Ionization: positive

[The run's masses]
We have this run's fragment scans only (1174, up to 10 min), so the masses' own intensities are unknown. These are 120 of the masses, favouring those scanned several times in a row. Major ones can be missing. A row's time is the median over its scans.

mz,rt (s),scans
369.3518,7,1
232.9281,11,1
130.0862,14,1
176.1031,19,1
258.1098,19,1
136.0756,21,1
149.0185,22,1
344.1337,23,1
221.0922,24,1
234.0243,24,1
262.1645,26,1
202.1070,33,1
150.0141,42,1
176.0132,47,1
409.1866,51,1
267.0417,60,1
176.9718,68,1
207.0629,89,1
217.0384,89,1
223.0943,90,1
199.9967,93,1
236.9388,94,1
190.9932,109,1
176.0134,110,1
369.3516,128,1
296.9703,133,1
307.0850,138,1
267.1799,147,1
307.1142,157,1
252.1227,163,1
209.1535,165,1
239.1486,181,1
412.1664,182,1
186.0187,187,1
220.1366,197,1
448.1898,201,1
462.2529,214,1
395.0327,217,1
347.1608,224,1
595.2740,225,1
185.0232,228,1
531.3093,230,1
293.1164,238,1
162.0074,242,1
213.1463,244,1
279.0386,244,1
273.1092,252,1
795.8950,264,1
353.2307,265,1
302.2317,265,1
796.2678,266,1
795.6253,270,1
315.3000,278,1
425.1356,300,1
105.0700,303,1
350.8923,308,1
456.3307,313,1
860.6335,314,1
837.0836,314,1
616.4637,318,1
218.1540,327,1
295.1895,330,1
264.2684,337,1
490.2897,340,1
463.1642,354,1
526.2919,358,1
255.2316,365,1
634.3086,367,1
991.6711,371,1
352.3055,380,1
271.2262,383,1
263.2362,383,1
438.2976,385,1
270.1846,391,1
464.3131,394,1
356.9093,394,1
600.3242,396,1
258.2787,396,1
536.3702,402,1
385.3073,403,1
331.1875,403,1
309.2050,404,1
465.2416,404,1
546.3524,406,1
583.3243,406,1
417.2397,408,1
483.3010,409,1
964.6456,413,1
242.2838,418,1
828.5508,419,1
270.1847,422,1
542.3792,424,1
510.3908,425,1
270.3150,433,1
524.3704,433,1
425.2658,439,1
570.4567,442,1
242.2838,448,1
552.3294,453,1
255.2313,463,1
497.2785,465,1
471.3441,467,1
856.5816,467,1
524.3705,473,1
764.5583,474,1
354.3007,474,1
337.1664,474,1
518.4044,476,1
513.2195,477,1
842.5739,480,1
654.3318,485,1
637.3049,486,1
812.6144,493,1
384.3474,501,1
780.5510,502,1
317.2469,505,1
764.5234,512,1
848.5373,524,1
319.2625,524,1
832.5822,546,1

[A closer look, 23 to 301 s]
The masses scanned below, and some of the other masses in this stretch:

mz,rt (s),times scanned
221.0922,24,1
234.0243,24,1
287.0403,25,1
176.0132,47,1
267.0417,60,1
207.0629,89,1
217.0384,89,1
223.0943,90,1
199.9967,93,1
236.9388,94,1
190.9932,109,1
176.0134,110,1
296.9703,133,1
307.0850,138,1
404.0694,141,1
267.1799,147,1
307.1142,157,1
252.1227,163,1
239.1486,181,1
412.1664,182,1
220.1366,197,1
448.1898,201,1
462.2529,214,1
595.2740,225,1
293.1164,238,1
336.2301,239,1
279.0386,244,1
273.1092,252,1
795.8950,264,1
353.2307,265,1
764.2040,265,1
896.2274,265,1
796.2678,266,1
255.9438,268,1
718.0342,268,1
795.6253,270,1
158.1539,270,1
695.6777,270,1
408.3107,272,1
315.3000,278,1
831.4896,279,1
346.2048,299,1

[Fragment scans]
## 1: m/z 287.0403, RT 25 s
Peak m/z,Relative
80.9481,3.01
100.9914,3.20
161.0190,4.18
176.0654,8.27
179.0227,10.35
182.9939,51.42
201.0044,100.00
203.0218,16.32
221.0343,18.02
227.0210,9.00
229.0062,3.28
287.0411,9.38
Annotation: Candidate ion formulas, none certain: C12H15O4S2+, score 0.12. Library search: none.

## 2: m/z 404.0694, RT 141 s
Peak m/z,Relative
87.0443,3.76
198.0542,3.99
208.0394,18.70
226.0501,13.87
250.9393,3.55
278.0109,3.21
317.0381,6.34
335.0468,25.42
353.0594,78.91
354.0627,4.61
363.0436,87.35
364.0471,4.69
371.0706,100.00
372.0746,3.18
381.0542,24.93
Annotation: No formula scored well. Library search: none.

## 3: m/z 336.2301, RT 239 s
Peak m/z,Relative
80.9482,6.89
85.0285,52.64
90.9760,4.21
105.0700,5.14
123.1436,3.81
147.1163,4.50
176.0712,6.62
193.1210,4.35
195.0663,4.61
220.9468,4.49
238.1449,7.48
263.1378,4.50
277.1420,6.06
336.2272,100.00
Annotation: Low-mass fragments fit 147.1163 C11H15+, 105.0700 C8H9+, 85.0285 C4H5O2+. No formula scored well. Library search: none.

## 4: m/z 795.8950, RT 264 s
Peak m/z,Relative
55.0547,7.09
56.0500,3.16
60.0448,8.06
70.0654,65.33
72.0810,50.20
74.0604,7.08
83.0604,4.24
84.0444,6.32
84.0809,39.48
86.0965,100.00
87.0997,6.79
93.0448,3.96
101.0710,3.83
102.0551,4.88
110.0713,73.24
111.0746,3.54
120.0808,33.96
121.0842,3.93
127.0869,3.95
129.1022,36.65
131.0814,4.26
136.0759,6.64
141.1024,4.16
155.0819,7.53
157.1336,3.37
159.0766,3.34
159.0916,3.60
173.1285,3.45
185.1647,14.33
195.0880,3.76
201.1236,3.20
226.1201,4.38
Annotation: Low-mass fragments fit 155.0819 C7H11N2O2+, 136.0759 C8H10NO+, 129.1022 C6H13N2O+, 120.0808 C8H10N+, 110.0713 C5H8N3+, 86.0965 C5H12N+, 84.0809 C5H10N+, 84.0444 C4H6NO+, 74.0604 C3H8NO+, 72.0810 C4H10N+, 70.0654 C4H8N+, 60.0448 C2H6NO+, 55.0547 C4H7+. No formula scored well. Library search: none.

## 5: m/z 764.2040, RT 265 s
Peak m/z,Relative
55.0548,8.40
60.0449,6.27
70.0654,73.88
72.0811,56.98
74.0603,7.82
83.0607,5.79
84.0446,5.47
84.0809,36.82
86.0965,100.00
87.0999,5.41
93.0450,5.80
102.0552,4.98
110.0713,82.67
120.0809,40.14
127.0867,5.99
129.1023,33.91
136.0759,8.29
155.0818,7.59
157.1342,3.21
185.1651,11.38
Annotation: Low-mass fragments fit 155.0818 C7H11N2O2+, 136.0759 C8H10NO+, 129.1023 C6H13N2O+, 127.0867 C6H11N2O+, 120.0809 C8H10N+, 110.0713 C5H8N3+, 93.0450 C5H5N2+, 86.0965 C5H12N+, 84.0809 C5H10N+, 84.0446 C4H6NO+, 83.0607 C4H7N2+, 74.0603 C3H8NO+, 72.0811 C4H10N+, 70.0654 C4H8N+, 60.0449 C2H6NO+, 55.0548 C4H7+. No formula scored well. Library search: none.

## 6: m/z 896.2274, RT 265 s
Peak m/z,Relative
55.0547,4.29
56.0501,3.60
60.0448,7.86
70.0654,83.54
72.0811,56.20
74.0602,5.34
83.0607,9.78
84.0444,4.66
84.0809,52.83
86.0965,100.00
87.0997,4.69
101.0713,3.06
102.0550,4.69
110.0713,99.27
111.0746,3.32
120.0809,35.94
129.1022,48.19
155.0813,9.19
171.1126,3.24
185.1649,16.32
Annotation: Low-mass fragments fit 155.0813 C7H11N2O2+, 129.1022 C6H13N2O+, 120.0809 C8H10N+, 110.0713 C5H8N3+, 86.0965 C5H12N+, 84.0809 C5H10N+, 83.0607 C4H7N2+, 74.0602 C3H8NO+, 72.0811 C4H10N+, 70.0654 C4H8N+, 60.0448 C2H6NO+. No formula scored well. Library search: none.

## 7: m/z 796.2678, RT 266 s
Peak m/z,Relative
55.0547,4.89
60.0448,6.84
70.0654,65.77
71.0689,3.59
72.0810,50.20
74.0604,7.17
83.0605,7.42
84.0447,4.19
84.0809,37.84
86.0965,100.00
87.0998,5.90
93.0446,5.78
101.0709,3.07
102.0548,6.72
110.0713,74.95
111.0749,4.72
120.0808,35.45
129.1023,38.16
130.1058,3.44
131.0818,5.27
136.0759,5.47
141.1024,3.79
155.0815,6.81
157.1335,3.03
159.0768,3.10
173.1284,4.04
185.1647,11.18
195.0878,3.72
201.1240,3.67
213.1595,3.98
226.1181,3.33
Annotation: Low-mass fragments fit 155.0815 C7H11N2O2+, 136.0759 C8H10NO+, 131.0818 C5H11N2O2+, 129.1023 C6H13N2O+, 120.0808 C8H10N+, 110.0713 C5H8N3+, 102.0548 C4H8NO2+, 93.0446 C5H5N2+, 86.0965 C5H12N+, 84.0809 C5H10N+, 83.0605 C4H7N2+, 74.0604 C3H8NO+, 72.0810 C4H10N+, 70.0654 C4H8N+, 60.0448 C2H6NO+. No formula scored well. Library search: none.

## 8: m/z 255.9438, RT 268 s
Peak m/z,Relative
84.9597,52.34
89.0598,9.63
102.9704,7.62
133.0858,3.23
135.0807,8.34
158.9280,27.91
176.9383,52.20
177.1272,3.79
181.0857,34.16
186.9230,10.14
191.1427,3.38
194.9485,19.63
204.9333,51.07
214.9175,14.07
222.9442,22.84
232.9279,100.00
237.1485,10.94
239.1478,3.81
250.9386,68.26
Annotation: Reads as inorganic or metal-containing ion. (p = 0.80)

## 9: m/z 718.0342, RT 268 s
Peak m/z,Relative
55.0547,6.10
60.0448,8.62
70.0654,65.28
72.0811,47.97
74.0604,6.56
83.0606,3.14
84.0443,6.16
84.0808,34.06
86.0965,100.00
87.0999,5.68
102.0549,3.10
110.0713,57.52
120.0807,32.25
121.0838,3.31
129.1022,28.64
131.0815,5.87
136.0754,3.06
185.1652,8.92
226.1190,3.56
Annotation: Low-mass fragments fit 131.0815 C5H11N2O2+, 129.1022 C6H13N2O+, 120.0807 C8H10N+, 110.0713 C5H8N3+, 86.0965 C5H12N+, 84.0808 C5H10N+, 84.0443 C4H6NO+, 74.0604 C3H8NO+, 72.0811 C4H10N+, 70.0654 C4H8N+, 60.0448 C2H6NO+, 55.0547 C4H7+. No formula scored well. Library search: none.

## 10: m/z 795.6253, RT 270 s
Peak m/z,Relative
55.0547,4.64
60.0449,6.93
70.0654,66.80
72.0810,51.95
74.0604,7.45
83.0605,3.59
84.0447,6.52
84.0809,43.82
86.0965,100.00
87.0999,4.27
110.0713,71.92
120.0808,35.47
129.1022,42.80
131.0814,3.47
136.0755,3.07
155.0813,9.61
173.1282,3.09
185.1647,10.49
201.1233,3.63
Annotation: Low-mass fragments fit 155.0813 C7H11N2O2+, 129.1022 C6H13N2O+, 120.0808 C8H10N+, 110.0713 C5H8N3+, 86.0965 C5H12N+, 84.0809 C5H10N+, 84.0447 C4H6NO+, 74.0604 C3H8NO+, 72.0810 C4H10N+, 70.0654 C4H8N+, 60.0449 C2H6NO+. No formula scored well. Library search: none.

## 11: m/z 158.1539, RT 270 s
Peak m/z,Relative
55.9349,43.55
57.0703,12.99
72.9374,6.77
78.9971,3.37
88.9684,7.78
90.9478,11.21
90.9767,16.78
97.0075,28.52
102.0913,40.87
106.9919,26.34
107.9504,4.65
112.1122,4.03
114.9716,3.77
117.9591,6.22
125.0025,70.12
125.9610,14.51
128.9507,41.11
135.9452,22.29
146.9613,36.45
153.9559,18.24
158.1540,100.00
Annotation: Ion C9H20NO+, likely [M+H]+ of C9H19NO; structure open. Some main peaks are unassigned, so the spectrum may be mixed.

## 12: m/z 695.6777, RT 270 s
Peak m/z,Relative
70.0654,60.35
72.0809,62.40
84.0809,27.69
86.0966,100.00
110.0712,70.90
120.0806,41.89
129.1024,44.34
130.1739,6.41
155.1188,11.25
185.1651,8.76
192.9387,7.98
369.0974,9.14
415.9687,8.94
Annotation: Low-mass fragments fit 129.1024 C6H13N2O+, 120.0806 C8H10N+, 110.0712 C5H8N3+, 86.0966 C5H12N+, 84.0809 C5H10N+, 72.0809 C4H10N+, 70.0654 C4H8N+. No formula scored well. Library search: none.

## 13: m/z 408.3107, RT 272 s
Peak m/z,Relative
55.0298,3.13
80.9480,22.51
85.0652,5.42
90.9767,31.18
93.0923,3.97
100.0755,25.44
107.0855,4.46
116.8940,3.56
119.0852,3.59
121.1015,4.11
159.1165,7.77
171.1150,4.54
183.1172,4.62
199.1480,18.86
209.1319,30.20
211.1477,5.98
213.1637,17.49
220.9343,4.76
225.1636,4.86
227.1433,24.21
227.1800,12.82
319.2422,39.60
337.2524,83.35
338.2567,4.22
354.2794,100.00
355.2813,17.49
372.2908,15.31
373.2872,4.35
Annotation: Tentatively CC(CCC(N)=O)C1CCC2C3C(O)CC4CC(O)CCC4(C)C3CC(O)C12C (C24H41NO4, [M+H]+). (p = 0.54). Class: Steroids and steroid derivatives.
Ranked candidates for C24H41NO4 [M+H]+: 0.54 CC(CCC(N)=O)C1CCC2C3C(O)CC4CC(O)CCC4(C)C3CC(O)C12C | 0.03 CC(CCC(=O)O)C1CCC2C3C(O)CC4CC(N)CCC4(C)C3CC(O)C12C | 0.43 not listed
Annotated peaks: 372.2908 C24H38NO2+ | 354.2794 C24H36NO+ | 337.2524 C24H33O+ | 319.2422 C24H31+ | 213.1637 C16H21+ | 211.1477 C16H19+ | 209.1319 C16H17+ | 199.1480 C15H19+ | 183.1172 C14H15+ | 159.1165 C12H15+ | 121.1015 C9H13+ | 107.0855 C8H11+ | 100.0755 C5H10NO+ | 85.0652 C5H9O+

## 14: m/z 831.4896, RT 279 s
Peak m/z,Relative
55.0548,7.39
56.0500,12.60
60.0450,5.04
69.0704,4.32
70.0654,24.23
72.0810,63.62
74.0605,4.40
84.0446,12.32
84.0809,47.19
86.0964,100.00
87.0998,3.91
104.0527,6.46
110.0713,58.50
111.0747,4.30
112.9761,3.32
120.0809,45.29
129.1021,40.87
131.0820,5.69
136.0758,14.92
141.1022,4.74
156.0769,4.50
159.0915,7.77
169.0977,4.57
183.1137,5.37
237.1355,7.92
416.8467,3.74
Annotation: Low-mass fragments fit 159.0915 C10H11N2+, 136.0758 C8H10NO+, 131.0820 C5H11N2O2+, 129.1021 C6H13N2O+, 120.0809 C8H10N+, 110.0713 C5H8N3+, 86.0964 C5H12N+, 84.0809 C5H10N+, 84.0446 C4H6NO+, 72.0810 C4H10N+, 70.0654 C4H8N+, 60.0450 C2H6NO+, 56.0500 C3H6N+, 55.0548 C4H7+. No formula scored well. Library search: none.

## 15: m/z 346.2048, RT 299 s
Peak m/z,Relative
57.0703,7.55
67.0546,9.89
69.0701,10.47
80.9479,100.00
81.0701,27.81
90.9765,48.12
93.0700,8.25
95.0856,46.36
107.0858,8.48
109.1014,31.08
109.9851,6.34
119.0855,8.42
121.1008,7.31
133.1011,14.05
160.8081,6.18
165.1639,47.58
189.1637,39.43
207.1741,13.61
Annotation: Composition C17H32NO4S+; not identified further. This scan alone may not settle the call. (p = 0.92).
Annotated peaks: 207.1741 C14H23O+ | 189.1637 C14H21+ | 165.1639 C12H21+ | 133.1011 C10H13+ | 121.1008 C9H13+ | 119.0855 C9H11+ | 109.1014 C8H13+ | 107.0858 C8H11+ | 95.0856 C7H11+ | 93.0700 C7H9+ | 81.0701 C6H9+ | 69.0701 C5H9+ | 67.0546 C5H7+ | 57.0703 C4H9+

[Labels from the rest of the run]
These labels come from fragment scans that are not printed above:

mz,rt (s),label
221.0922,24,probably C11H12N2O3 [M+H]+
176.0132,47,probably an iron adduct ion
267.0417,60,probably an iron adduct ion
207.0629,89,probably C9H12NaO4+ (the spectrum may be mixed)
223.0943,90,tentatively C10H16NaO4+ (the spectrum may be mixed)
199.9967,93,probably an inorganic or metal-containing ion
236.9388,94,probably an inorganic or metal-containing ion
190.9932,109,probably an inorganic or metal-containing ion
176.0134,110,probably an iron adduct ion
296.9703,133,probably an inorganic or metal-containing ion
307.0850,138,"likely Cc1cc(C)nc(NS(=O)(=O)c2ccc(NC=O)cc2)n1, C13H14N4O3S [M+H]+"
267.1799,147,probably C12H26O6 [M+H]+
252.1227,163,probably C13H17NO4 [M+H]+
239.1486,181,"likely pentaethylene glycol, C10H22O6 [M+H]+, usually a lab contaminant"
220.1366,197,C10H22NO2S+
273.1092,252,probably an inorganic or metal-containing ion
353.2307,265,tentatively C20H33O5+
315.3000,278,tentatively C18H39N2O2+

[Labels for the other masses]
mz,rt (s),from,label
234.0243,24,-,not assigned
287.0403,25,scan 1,not assigned
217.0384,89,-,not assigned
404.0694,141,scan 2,not assigned
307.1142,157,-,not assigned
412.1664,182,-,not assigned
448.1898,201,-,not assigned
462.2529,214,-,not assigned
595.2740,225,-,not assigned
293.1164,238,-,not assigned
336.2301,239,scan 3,not assigned
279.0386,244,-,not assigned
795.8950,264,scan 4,not assigned
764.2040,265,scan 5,not assigned
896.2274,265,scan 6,not assigned
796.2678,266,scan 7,not assigned
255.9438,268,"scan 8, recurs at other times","probably an inorganic or metal-containing ion (perhaps background, or a peak's tail)"
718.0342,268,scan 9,not assigned
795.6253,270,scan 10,not assigned
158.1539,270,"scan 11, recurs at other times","probably C9H19NO [M+H]+ (the spectrum may be mixed) (perhaps background, or a peak's tail)"
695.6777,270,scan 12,not assigned
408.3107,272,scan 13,"tentatively CC(CCC(N)=O)C1CCC2C3C(O)CC4CC(O)CCC4(C)C3CC(O)C12C, C24H41NO4 [M+H]+"
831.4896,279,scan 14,not assigned
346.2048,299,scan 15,probably C17H32NO4S+